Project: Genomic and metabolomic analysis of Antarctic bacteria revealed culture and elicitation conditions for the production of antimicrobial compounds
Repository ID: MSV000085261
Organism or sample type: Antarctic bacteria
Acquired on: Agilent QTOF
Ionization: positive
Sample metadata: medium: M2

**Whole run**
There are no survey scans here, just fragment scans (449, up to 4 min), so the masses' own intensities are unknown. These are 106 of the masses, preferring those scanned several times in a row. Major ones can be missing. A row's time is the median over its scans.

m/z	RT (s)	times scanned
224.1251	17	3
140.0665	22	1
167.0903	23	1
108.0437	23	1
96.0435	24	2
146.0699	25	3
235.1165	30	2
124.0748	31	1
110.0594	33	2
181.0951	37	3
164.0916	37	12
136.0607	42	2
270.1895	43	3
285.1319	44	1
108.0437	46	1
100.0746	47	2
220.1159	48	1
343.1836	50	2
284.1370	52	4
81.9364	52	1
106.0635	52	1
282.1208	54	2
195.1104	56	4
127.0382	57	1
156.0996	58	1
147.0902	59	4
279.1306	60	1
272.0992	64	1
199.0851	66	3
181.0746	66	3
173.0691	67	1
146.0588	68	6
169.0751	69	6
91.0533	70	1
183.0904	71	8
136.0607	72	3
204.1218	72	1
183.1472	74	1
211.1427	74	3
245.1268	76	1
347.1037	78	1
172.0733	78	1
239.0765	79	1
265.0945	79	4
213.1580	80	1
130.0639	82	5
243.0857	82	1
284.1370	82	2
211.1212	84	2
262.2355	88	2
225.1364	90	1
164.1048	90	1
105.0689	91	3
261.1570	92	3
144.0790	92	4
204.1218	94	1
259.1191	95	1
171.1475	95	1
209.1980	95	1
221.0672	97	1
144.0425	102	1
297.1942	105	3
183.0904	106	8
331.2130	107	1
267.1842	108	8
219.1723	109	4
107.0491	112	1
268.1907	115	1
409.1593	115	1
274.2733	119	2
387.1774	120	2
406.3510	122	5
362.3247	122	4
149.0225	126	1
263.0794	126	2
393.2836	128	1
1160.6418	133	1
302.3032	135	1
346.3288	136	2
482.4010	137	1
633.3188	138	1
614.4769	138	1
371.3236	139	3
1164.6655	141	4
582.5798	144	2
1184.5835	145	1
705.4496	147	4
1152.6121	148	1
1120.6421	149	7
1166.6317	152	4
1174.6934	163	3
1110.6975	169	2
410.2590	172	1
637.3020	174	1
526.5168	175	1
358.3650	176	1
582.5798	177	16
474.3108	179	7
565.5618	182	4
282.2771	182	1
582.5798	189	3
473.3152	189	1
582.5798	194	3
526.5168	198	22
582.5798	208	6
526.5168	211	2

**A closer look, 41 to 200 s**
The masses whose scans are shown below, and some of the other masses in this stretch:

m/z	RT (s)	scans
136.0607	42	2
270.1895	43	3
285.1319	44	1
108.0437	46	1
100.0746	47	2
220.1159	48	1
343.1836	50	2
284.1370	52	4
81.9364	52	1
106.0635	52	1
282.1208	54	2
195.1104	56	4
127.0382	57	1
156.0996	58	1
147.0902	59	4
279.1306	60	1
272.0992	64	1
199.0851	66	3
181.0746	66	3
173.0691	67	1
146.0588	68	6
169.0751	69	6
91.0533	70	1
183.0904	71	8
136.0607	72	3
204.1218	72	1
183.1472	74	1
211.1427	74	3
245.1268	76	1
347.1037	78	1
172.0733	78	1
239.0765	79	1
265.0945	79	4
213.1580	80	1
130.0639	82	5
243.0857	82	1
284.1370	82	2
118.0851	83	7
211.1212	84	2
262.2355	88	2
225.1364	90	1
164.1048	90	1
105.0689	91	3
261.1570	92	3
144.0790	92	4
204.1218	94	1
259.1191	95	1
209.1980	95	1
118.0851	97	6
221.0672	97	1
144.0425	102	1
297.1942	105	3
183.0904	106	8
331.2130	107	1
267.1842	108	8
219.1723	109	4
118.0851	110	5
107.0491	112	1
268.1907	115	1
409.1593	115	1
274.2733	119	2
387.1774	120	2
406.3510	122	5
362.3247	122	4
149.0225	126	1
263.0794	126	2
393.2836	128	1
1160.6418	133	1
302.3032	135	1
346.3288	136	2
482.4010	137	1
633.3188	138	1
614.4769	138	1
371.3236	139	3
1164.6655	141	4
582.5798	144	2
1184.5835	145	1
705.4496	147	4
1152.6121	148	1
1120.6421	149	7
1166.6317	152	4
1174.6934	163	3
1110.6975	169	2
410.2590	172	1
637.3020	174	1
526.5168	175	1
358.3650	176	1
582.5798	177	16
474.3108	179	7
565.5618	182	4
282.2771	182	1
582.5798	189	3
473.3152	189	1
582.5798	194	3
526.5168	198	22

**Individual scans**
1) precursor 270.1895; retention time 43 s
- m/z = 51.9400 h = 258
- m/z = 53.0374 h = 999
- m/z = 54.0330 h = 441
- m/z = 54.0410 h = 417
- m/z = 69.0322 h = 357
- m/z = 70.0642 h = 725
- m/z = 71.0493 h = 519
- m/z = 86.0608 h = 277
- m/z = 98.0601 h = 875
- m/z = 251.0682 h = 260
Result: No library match. No formula scored well. By mass alone: 86.0608 C4H8NO+, 70.0642 C4H8N+, 54.0330 C3H4N+.

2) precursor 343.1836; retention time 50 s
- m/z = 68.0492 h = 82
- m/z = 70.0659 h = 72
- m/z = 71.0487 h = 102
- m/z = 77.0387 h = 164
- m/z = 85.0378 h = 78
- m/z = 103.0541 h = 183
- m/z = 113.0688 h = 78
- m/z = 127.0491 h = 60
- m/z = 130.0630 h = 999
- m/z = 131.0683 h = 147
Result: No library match. Ranked ion formulas (unconfirmed): C16H27N2O6+, score 0.13. By mass alone: 103.0541 C8H7+, 85.0378 C3H5N2O+, 77.0387 C6H5+, 70.0659 C4H8N+.

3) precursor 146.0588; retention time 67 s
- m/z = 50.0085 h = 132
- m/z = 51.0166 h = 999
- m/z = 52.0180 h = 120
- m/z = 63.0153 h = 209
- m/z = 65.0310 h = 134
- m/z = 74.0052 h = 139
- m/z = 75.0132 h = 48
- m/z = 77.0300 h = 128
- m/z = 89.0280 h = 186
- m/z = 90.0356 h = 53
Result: Composition C9H8NO+; not identified further. Some main peaks are unassigned, so the spectrum may be mixed.

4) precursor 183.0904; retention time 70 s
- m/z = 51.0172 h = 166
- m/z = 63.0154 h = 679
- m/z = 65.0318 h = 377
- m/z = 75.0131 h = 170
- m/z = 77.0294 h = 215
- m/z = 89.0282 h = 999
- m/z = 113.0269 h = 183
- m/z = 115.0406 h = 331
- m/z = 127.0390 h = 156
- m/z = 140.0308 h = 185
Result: Tentative composition C12H11N2+. A better scan would help confirm this. Some main peaks are unassigned, so the spectrum may be mixed.

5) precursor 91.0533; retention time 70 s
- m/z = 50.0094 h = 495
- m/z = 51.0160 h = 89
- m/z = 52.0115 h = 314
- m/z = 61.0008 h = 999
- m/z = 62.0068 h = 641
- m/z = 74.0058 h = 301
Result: Tentative composition C7H7+. A better scan would help confirm this. Some main peaks are unassigned, so the spectrum may be mixed.

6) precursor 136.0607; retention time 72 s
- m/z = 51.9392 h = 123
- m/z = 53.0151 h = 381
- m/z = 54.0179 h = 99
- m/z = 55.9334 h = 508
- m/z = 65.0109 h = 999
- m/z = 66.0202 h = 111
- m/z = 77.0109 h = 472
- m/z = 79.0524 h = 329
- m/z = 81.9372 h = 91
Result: Composition C5H6N5+; not identified further. A better scan would help confirm this. Some main peaks are unassigned, so the spectrum may be mixed.

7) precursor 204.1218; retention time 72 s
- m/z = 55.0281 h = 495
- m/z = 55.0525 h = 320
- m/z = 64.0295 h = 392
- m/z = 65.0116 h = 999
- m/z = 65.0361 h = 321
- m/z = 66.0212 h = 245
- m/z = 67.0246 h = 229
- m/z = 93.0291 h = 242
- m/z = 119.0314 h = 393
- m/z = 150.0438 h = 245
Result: Tentative composition C10H14N5+. A better scan would help confirm this.
Possible structures for C10H13N5 [M+H]+ (probability): 3-(3-methylbut-2-enyl)-9H-purin-6-imine, CC(C)=CCn1cnc(=N)c2nc[nH]c21: 0.08 | 9-(3-methylbut-2-enyl)purin-6-amine, CC(C)=CCn1cnc2c(N)ncnc21: 0.03 | none of these: 0.89
Assigned peaks: 55.0281 C2H3N2+ | 55.0525 C4H7+ | 65.0116 C3HN2+

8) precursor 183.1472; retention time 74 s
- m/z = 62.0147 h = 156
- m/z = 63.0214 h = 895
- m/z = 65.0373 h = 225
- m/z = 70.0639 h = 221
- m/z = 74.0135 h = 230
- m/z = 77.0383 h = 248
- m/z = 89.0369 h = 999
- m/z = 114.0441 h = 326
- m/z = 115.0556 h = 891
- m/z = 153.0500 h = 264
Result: C10H19N2O+; most likely C10H18N2O as [M+H]+. No structure assigned. A better scan would help confirm this.
Assigned peaks: 63.0214 C5H3+ | 65.0373 C5H5+ | 70.0639 C4H8N+ | 77.0383 C6H5+ | 89.0369 C7H5+

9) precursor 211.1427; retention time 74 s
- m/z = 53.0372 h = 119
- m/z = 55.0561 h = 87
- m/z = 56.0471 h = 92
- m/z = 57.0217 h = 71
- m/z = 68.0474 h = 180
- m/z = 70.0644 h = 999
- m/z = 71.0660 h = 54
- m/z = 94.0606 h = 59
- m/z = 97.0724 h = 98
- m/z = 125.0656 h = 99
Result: C11H19N2O2+; most likely C11H18N2O2 as [M+H]+. No structure assigned. Class: Carboxylic acids and derivatives. A better scan would help confirm this.
Possible structures for C11H18N2O2 [M+H]+ (probability): Cyclo(proline-leucine), CC(C)CC1NC(=O)C2CCCN2C1=O: 0.47 | none of these: 0.53
Assigned peaks: 53.0372 C4H5+ | 70.0644 C4H8N+

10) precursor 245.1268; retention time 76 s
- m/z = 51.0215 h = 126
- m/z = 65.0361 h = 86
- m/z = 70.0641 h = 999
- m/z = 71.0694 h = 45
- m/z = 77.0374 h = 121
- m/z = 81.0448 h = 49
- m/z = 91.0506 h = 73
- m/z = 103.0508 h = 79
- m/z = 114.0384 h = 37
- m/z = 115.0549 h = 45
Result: Tentatively cyclo(L-Phe-D-Pro), O=C1NC(Cc2ccccc2)C(=O)N2CCCC12 or a related isomer (C14H16N2O2, [M+H]+).
Assigned peaks: 51.0215 C4H3+ | 70.0641 C4H8N+ | 77.0374 C6H5+ | 81.0448 C4H5N2+ | 91.0506 C2H7N2O2+ | 103.0508 C3H7N2O2+ | 115.0549 C9H7+

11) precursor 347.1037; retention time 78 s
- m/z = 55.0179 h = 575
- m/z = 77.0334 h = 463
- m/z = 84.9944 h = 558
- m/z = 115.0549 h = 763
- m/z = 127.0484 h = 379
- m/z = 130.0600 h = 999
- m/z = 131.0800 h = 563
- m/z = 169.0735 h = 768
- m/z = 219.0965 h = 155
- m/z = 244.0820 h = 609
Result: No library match. No formula scored well. By mass alone: 131.0800 C5H11N2O2+, 55.0179 C3H3O+.

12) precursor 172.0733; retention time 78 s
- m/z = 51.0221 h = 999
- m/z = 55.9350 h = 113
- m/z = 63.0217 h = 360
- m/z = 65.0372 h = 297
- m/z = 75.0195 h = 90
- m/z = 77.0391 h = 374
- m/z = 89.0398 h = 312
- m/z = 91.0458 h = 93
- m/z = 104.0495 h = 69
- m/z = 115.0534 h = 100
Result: Tentative composition C11H10NO+.
Assigned peaks: 51.0221 C4H3+ | 63.0217 C5H3+ | 65.0372 C5H5+ | 77.0391 C6H5+ loss of C5H5NO | 89.0398 C7H5+ loss of C4H5NO | 104.0495 C7H6N+ loss of C4H4O | 115.0534 C9H7+ loss of C2H3NO

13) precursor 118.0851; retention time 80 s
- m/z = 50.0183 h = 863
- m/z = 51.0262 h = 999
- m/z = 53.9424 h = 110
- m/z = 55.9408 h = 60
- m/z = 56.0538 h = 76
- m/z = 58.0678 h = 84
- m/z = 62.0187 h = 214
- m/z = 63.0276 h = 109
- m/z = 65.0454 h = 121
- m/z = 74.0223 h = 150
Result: Composition C5H12NO2+; not identified further. A better scan would help confirm this. Some main peaks are unassigned, so the spectrum may be mixed.

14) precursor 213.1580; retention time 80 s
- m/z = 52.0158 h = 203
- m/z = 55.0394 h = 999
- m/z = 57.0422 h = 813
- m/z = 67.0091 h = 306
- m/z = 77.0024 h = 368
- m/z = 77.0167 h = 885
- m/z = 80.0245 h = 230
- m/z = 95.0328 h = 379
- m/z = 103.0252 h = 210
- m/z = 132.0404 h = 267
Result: Tentative composition C11H21N2O2+. A better scan would help confirm this. Some main peaks are unassigned, so the spectrum may be mixed.

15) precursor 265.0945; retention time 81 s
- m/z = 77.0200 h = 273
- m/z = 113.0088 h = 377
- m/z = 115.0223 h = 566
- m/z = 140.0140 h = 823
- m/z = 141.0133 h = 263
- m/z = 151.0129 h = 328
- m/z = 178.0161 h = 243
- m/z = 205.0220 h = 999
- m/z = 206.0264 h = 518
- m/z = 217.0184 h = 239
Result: Tentative composition C16H13N2O2+. A better scan would help confirm this. Some main peaks are unassigned, so the spectrum may be mixed.

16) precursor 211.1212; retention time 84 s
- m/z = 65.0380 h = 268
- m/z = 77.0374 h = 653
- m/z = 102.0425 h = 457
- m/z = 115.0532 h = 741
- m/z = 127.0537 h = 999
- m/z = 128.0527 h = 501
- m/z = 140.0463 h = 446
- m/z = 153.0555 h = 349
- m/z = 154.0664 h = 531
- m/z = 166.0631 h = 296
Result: C14H15N2+; most likely C14H14N2 as [M+H]+. No structure assigned. A better scan would help confirm this.
Possible structures for C14H14N2 [M+H]+ (probability): 1-propyl-9H-pyrido[3,4-b]indole, CCCc1nccc2c1[nH]c1ccccc12: 0.37 | none of these: 0.63
Assigned peaks: 65.0380 C5H5+ | 77.0374 C6H5+ | 115.0532 C9H7+ loss of C5H8N2 | 127.0537 C10H7+ loss of C4H8N2 | 166.0631 C12H8N+ loss of C2H7N

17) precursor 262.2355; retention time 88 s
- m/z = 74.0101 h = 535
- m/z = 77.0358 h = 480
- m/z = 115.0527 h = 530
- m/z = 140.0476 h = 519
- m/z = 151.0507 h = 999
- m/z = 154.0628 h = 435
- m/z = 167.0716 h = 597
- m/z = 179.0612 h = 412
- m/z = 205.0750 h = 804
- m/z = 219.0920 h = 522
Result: Tentative composition C14H32NO3+. A better scan would help confirm this. Some main peaks are unassigned, so the spectrum may be mixed.

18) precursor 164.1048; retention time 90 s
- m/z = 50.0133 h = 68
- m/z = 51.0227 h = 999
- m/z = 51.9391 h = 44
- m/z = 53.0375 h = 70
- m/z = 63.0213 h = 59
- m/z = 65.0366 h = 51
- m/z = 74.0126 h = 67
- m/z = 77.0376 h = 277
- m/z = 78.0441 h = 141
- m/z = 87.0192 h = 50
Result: Composition C10H14NO+; not identified further.
Assigned peaks: 51.0227 C4H3+ | 53.0375 C4H5+ | 63.0213 C5H3+ | 77.0376 C6H5+ loss of C4H9NO

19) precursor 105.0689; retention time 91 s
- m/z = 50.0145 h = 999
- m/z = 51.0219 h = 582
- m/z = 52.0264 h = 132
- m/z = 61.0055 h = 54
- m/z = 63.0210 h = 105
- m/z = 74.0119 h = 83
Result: Composition C8H9+; not identified further.
Assigned peaks: 51.0219 C4H3+ loss of C4H6

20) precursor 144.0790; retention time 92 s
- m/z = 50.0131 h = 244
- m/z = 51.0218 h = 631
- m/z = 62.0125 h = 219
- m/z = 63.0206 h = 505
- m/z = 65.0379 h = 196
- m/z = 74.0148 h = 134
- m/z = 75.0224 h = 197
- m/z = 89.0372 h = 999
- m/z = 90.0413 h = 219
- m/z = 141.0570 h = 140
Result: Composition C10H10N+; not identified further.
Assigned peaks: 51.0218 C4H3+ loss of C6H7N | 65.0379 C5H5+ loss of C5H5N | 89.0372 C7H5+ loss of C3H5N

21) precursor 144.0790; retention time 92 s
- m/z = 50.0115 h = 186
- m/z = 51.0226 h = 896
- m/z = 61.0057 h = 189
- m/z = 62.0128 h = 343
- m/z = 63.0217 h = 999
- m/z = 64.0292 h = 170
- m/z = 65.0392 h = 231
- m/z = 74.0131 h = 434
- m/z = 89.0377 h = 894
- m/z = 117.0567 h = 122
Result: Composition C10H10N+; not identified further.
Assigned peaks: 51.0226 C4H3+ loss of C6H7N | 63.0217 C5H3+ loss of C5H7N | 65.0392 C5H5+ loss of C5H5N | 89.0377 C7H5+ loss of C3H5N

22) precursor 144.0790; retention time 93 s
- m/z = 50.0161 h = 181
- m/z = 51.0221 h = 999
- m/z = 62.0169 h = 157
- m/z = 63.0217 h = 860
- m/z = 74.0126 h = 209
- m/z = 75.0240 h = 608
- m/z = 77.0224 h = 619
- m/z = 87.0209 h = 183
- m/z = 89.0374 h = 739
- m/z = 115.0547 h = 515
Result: Composition C10H10N+; not identified further. Class: Quinolines and derivatives.
Assigned peaks: 51.0221 C4H3+ loss of C6H7N | 63.0217 C5H3+ loss of C5H7N | 89.0374 C7H5+ loss of C3H5N | 115.0547 C9H7+ loss of CH3N

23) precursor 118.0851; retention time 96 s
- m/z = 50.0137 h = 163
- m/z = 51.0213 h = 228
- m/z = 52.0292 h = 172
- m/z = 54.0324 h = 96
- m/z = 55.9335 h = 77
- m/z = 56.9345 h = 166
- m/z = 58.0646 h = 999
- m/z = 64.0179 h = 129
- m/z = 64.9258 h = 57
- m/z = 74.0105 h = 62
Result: Composition C5H12NO2+; not identified further.
Assigned peaks: 51.0213 C4H3+ | 54.0324 C3H4N+ | 58.0646 C3H8N+ loss of C2H4O2

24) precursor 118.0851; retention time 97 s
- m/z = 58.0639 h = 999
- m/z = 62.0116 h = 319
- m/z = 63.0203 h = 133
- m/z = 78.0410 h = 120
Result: Composition C5H12NO2+; not identified further.
Assigned peaks: 58.0639 C3H8N+ loss of C2H4O2

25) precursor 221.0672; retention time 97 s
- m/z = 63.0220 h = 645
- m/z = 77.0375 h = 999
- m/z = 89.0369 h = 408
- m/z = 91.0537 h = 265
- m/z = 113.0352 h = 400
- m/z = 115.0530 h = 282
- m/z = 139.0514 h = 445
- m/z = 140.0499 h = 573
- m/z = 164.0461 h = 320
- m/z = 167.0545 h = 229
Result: C12H10N2NaO+; most likely C12H10N2O as [M+Na]+. No structure assigned. This ion alone may not settle the call.
Assigned peaks: 63.0220 C5H3+ | 91.0537 C7H7+ | 140.0499 C10H6N+ loss of C2H4NNaO | 164.0461 C10H7NNa+ loss of C2H3NO

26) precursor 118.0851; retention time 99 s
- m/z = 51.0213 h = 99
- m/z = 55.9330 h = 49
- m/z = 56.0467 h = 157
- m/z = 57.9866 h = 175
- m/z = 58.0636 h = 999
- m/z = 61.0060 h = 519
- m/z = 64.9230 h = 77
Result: Composition C5H12NO2+; not identified further.
Assigned peaks: 51.0213 C4H3+ | 58.0636 C3H8N+ loss of C2H4O2

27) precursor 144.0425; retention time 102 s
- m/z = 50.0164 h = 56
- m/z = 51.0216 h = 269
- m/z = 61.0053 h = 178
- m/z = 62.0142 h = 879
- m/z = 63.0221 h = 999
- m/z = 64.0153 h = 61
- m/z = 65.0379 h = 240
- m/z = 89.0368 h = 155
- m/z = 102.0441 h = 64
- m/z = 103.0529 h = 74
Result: Composition C9H6NO+; not identified further.
Assigned peaks: 51.0216 C4H3+ loss of C5H3NO | 63.0221 C5H3+ loss of C4H3NO | 89.0368 C7H5+ loss of C2HNO

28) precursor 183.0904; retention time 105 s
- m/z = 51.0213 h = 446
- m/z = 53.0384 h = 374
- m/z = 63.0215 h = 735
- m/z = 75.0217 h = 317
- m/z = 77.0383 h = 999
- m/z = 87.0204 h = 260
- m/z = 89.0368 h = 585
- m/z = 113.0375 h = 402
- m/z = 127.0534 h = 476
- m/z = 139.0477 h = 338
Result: C12H11N2+; most likely C12H10N2 as [M+H]+. No structure assigned.
Possible structures for C12H10N2 [M+H]+ (probability): 5,10-dihydrophenazine, c1ccc2c(c1)Nc1ccccc1N2: 0.07 | 9H-carbazol-3-amine, Nc1ccc2[nH]c3ccccc3c2c1: 0.05 | none of these: 0.88
Assigned peaks: 51.0213 C4H3+ | 53.0384 C4H5+ | 63.0215 C5H3+ | 77.0383 C6H5+ | 89.0368 C7H5+ loss of C5H6N2 | 113.0375 C9H5+ loss of C3H6N2 | 127.0534 C10H7+ loss of C2H4N2

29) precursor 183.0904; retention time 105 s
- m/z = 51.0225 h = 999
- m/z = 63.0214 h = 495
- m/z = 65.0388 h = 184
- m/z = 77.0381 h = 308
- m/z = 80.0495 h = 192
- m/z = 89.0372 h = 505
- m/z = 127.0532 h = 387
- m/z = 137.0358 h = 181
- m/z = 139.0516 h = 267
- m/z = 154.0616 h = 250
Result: C12H11N2+; most likely C12H10N2 as [M+H]+. No structure assigned.
Possible structures for C12H10N2 [M+H]+ (probability): 5,10-dihydrophenazine, c1ccc2c(c1)Nc1ccccc1N2: 0.07 | 9H-carbazol-3-amine, Nc1ccc2[nH]c3ccccc3c2c1: 0.05 | none of these: 0.88
Assigned peaks: 51.0225 C4H3+ | 63.0214 C5H3+ | 65.0388 C5H5+ | 77.0381 C6H5+ | 80.0495 C5H6N+ | 89.0372 C7H5+ loss of C5H6N2 | 127.0532 C10H7+ loss of C2H4N2

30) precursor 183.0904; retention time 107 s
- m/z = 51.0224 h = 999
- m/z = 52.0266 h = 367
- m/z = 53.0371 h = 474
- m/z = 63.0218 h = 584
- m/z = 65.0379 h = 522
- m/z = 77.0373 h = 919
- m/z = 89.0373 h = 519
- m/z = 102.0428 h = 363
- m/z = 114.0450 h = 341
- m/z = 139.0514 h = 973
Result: C12H11N2+; most likely C12H10N2 as [M+H]+. No structure assigned.
Possible structures for C12H10N2 [M+H]+ (probability): 5,10-dihydrophenazine, c1ccc2c(c1)Nc1ccccc1N2: 0.07 | 9H-carbazol-3-amine, Nc1ccc2[nH]c3ccccc3c2c1: 0.05 | none of these: 0.88
Assigned peaks: 51.0224 C4H3+ | 53.0371 C4H5+ | 63.0218 C5H3+ | 65.0379 C5H5+ | 77.0373 C6H5+ | 89.0373 C7H5+ loss of C5H6N2

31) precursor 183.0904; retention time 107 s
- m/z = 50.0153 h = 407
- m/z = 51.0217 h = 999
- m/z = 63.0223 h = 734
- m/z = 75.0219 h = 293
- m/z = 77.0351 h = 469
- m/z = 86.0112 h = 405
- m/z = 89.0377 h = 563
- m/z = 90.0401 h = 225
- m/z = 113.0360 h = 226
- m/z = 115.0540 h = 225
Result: C12H11N2+; most likely C12H10N2 as [M+H]+. No structure assigned.
Assigned peaks: 51.0217 C4H3+ | 63.0223 C5H3+ | 89.0377 C7H5+ loss of C5H6N2 | 115.0540 C9H7+ loss of C3H4N2

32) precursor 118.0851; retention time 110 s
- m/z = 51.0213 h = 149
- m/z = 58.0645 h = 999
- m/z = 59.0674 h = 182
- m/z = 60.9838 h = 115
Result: Composition C5H12NO2+; not identified further.
Assigned peaks: 51.0213 C4H3+ | 58.0645 C3H8N+ loss of C2H4O2

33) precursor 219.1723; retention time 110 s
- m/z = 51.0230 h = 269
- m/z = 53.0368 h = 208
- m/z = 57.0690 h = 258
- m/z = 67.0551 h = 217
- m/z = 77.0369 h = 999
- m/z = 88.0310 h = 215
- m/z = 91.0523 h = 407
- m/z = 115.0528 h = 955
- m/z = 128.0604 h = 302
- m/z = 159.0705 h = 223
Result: Composition C15H23O+; not identified further.
Assigned peaks: 51.0230 C4H3+ | 53.0368 C4H5+ | 57.0690 C4H9+ | 67.0551 C5H7+ | 77.0369 C6H5+ | 91.0523 C7H7+ | 115.0528 C9H7+

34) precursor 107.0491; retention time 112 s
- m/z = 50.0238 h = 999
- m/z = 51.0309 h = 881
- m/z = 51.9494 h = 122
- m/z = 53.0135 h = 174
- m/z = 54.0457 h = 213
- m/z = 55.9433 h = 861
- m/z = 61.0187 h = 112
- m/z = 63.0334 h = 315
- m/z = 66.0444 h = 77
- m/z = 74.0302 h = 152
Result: Tentative composition C7H7O+. Some main peaks are unassigned, so the spectrum may be mixed.

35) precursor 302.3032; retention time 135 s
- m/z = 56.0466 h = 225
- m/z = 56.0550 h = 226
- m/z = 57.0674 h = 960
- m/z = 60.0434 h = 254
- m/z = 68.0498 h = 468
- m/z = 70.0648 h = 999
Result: Composition C18H40NO2+; not identified further.
Possible structures for C18H39NO2 [M+H]+ (probability): 2,2'-(Tetradecylimino)diethanol, CCCCCCCCCCCCCCN(CCO)CCO: 0.36 | none of these: 0.64
Assigned peaks: 60.0434 C2H6NO+ | 68.0498 C4H6N+ | 70.0648 C4H8N+

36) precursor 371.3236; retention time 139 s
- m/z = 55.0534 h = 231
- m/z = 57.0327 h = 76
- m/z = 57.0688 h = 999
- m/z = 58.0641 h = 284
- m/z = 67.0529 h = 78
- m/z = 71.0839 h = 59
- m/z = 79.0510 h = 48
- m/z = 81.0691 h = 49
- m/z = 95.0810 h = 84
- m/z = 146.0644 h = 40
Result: Composition C21H43N2O3+; not identified further.
Assigned peaks: 55.0534 C4H7+ | 57.0327 C3H5O+ | 57.0688 C4H9+ | 58.0641 C3H8N+ | 67.0529 C5H7+ | 71.0839 C5H11+ | 81.0691 C6H9+

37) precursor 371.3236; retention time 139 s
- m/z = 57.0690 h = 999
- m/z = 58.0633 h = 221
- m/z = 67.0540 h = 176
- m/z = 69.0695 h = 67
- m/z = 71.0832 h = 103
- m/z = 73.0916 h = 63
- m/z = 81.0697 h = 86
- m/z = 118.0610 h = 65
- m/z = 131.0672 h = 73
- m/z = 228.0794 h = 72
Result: Composition C21H43N2O3+; not identified further.
Assigned peaks: 57.0690 C4H9+ | 58.0633 C3H8N+ | 67.0540 C5H7+ | 69.0695 C5H9+ | 81.0697 C6H9+

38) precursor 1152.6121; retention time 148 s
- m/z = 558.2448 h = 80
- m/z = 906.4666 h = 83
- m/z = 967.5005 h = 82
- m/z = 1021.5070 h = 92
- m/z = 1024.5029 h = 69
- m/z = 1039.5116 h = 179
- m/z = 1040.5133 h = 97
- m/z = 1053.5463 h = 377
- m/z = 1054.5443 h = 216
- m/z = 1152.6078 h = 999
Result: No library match. No formula scored well.

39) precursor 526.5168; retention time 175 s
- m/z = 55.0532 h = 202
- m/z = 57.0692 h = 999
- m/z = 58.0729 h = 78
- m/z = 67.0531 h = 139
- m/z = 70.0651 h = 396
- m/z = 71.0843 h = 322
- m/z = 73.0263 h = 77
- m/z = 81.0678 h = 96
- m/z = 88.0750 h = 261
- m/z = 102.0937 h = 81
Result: Composition C33H68NO3+; not identified further.
Assigned peaks: 55.0532 C4H7+ | 57.0692 C4H9+ | 67.0531 C5H7+ | 71.0843 C5H11+

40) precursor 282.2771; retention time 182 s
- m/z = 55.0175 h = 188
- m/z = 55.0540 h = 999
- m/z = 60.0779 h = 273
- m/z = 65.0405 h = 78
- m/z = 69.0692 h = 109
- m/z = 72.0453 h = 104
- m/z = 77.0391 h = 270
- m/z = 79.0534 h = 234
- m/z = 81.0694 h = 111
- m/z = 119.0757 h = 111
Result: Composition C18H36NO+; not identified further. Class: Fatty Acyls. Possibly formed in the source.
Assigned peaks: 55.0175 C3H3O+ | 55.0540 C4H7+ | 69.0692 C5H9+ | 72.0453 C3H6NO+ | 77.0391 C6H5+ | 79.0534 C6H7+ | 81.0694 C6H9+

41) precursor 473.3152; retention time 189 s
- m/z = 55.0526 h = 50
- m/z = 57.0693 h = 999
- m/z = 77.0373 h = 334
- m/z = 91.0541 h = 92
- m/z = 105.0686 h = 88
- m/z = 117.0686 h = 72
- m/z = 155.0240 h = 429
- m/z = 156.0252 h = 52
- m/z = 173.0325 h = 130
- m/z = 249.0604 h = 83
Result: Composition C29H46O3P+; not identified further. Class: Benzene and substituted derivatives.
Assigned peaks: 55.0526 C4H7+ | 57.0693 C4H9+ | 77.0373 C6H5+ | 91.0541 C7H7+ | 105.0686 C8H9+ | 117.0686 C9H9+

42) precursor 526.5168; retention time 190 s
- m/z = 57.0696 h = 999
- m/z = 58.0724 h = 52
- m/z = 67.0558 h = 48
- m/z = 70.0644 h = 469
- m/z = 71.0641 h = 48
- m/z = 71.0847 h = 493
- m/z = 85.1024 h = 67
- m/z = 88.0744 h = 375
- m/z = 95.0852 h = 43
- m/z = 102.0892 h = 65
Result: Composition C33H68NO3+; not identified further.
Assigned peaks: 57.0696 C4H9+ | 71.0847 C5H11+ | 85.1024 C6H13+ | 95.0852 C7H11+

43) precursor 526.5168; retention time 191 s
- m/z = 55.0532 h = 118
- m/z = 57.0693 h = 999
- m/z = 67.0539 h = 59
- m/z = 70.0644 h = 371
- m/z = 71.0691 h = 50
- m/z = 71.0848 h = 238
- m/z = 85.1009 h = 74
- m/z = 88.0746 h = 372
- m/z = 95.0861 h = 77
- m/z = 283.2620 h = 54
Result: Composition C33H68NO3+; not identified further.
Assigned peaks: 55.0532 C4H7+ | 57.0693 C4H9+ | 67.0539 C5H7+ | 71.0848 C5H11+ | 85.1009 C6H13+ | 95.0861 C7H11+ | 283.2620 C18H35O2+

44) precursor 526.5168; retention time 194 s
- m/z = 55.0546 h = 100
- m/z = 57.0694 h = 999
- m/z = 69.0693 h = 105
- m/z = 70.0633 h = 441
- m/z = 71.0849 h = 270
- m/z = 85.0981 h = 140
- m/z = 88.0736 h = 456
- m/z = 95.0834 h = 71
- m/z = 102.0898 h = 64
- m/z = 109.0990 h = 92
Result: Composition C33H68NO3+; not identified further.
Assigned peaks: 55.0546 C4H7+ | 57.0694 C4H9+ | 69.0693 C5H9+ | 71.0849 C5H11+

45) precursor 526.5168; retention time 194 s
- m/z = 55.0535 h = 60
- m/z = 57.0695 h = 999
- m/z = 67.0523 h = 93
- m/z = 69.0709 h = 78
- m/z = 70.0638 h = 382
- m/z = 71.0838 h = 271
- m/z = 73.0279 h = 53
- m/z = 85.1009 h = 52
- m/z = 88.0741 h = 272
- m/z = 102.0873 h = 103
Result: Composition C33H68NO3+; not identified further.
Assigned peaks: 55.0535 C4H7+ | 57.0695 C4H9+ | 69.0709 C5H9+ | 71.0838 C5H11+ | 73.0279 C3H5O2+ | 85.1009 C6H13+

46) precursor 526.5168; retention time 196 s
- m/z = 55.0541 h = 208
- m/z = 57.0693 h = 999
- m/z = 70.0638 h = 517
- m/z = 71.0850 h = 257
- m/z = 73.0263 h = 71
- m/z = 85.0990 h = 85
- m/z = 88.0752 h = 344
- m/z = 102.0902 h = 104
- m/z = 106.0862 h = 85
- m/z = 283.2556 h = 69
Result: Composition C33H68NO3+; not identified further.
Assigned peaks: 55.0541 C4H7+ | 57.0693 C4H9+ | 71.0850 C5H11+

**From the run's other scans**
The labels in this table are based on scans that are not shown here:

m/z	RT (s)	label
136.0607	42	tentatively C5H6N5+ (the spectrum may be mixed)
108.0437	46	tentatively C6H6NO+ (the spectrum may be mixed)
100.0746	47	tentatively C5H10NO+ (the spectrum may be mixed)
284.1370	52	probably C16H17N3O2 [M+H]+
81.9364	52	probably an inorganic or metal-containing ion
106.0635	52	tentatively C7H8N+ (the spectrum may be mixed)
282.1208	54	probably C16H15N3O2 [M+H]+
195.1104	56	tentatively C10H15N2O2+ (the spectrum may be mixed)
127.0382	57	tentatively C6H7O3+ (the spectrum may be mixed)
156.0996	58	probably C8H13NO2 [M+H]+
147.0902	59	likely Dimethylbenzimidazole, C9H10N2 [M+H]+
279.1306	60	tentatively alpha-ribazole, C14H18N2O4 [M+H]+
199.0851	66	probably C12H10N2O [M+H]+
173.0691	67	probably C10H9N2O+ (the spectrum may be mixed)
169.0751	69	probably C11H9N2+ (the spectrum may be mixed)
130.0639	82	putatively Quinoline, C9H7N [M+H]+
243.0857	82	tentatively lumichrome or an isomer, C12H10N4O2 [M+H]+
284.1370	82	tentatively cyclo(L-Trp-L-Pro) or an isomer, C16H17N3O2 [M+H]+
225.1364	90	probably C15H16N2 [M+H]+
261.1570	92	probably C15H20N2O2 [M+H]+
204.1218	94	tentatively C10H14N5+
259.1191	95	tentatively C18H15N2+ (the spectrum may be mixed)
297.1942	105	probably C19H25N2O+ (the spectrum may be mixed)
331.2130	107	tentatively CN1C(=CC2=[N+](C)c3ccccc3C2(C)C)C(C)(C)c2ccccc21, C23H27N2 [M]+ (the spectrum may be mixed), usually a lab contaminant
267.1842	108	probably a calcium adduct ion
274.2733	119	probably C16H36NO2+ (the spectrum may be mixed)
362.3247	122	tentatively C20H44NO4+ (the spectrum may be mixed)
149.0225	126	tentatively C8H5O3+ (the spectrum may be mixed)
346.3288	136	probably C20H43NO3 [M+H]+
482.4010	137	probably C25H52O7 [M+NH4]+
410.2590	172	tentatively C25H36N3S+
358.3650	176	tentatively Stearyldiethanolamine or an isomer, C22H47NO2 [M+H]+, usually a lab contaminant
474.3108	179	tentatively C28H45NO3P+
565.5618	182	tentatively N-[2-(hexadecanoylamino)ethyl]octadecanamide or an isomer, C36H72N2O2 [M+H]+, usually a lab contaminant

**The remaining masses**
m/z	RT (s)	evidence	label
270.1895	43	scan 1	unknown
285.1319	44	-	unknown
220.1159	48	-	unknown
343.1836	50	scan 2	unknown
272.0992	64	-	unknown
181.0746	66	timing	probably [M+H-H2O]+ of the molecule that gives 199.0851 (C12H10N2O)
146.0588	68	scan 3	probably C9H8NO+ (the spectrum may be mixed)
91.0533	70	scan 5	tentatively C7H7+ (the spectrum may be mixed)
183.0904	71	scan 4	tentatively C12H11N2+ (the spectrum may be mixed)
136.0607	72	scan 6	probably C5H6N5+ (the spectrum may be mixed)
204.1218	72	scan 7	tentatively C10H14N5+
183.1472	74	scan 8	probably C10H18N2O [M+H]+
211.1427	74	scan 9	probably C11H18N2O2 [M+H]+
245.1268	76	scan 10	tentatively cyclo(L-Phe-D-Pro) or an isomer, C14H16N2O2 [M+H]+
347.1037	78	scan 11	unknown
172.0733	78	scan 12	tentatively C11H10NO+
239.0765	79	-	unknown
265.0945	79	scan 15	tentatively C16H13N2O2+ (the spectrum may be mixed)
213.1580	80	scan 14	tentatively C11H21N2O2+ (the spectrum may be mixed)
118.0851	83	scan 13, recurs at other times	probably C5H12NO2+ (the spectrum may be mixed) (perhaps background, or a peak's tail)
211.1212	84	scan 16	probably C14H14N2 [M+H]+
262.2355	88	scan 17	tentatively C14H32NO3+ (the spectrum may be mixed)
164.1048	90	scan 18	C10H14NO+
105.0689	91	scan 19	C8H9+
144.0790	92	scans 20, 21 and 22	C10H10N+
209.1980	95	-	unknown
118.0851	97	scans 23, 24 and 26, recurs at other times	C5H12NO2+ (perhaps background, or a peak's tail)
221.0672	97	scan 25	probably C12H10N2O [M+Na]+
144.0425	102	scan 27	C9H6NO+
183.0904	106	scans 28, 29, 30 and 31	probably C12H10N2 [M+H]+
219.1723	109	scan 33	C15H23O+
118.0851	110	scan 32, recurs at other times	C5H12NO2+ (perhaps background, or a peak's tail)
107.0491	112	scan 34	tentatively C7H7O+ (the spectrum may be mixed)
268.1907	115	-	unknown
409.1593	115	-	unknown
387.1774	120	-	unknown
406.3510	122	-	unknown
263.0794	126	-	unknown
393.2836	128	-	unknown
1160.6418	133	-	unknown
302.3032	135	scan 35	C18H40NO2+
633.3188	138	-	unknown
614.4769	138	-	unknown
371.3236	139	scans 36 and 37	C21H43N2O3+
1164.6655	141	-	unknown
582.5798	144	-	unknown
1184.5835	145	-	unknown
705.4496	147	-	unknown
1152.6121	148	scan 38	unknown
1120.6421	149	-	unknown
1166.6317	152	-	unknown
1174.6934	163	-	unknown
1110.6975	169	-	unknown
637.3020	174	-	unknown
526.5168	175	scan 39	C33H68NO3+
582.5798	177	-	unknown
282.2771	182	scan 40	C18H36NO+
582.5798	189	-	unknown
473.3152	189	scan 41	C29H46O3P+
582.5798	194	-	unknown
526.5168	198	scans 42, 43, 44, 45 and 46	C33H68NO3+

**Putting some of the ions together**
- At 66 s, 2 masses probably come from one molecule, C12H10N2O: 199.0851 [M+H]+ and 181.0746 [M+H-H2O]+.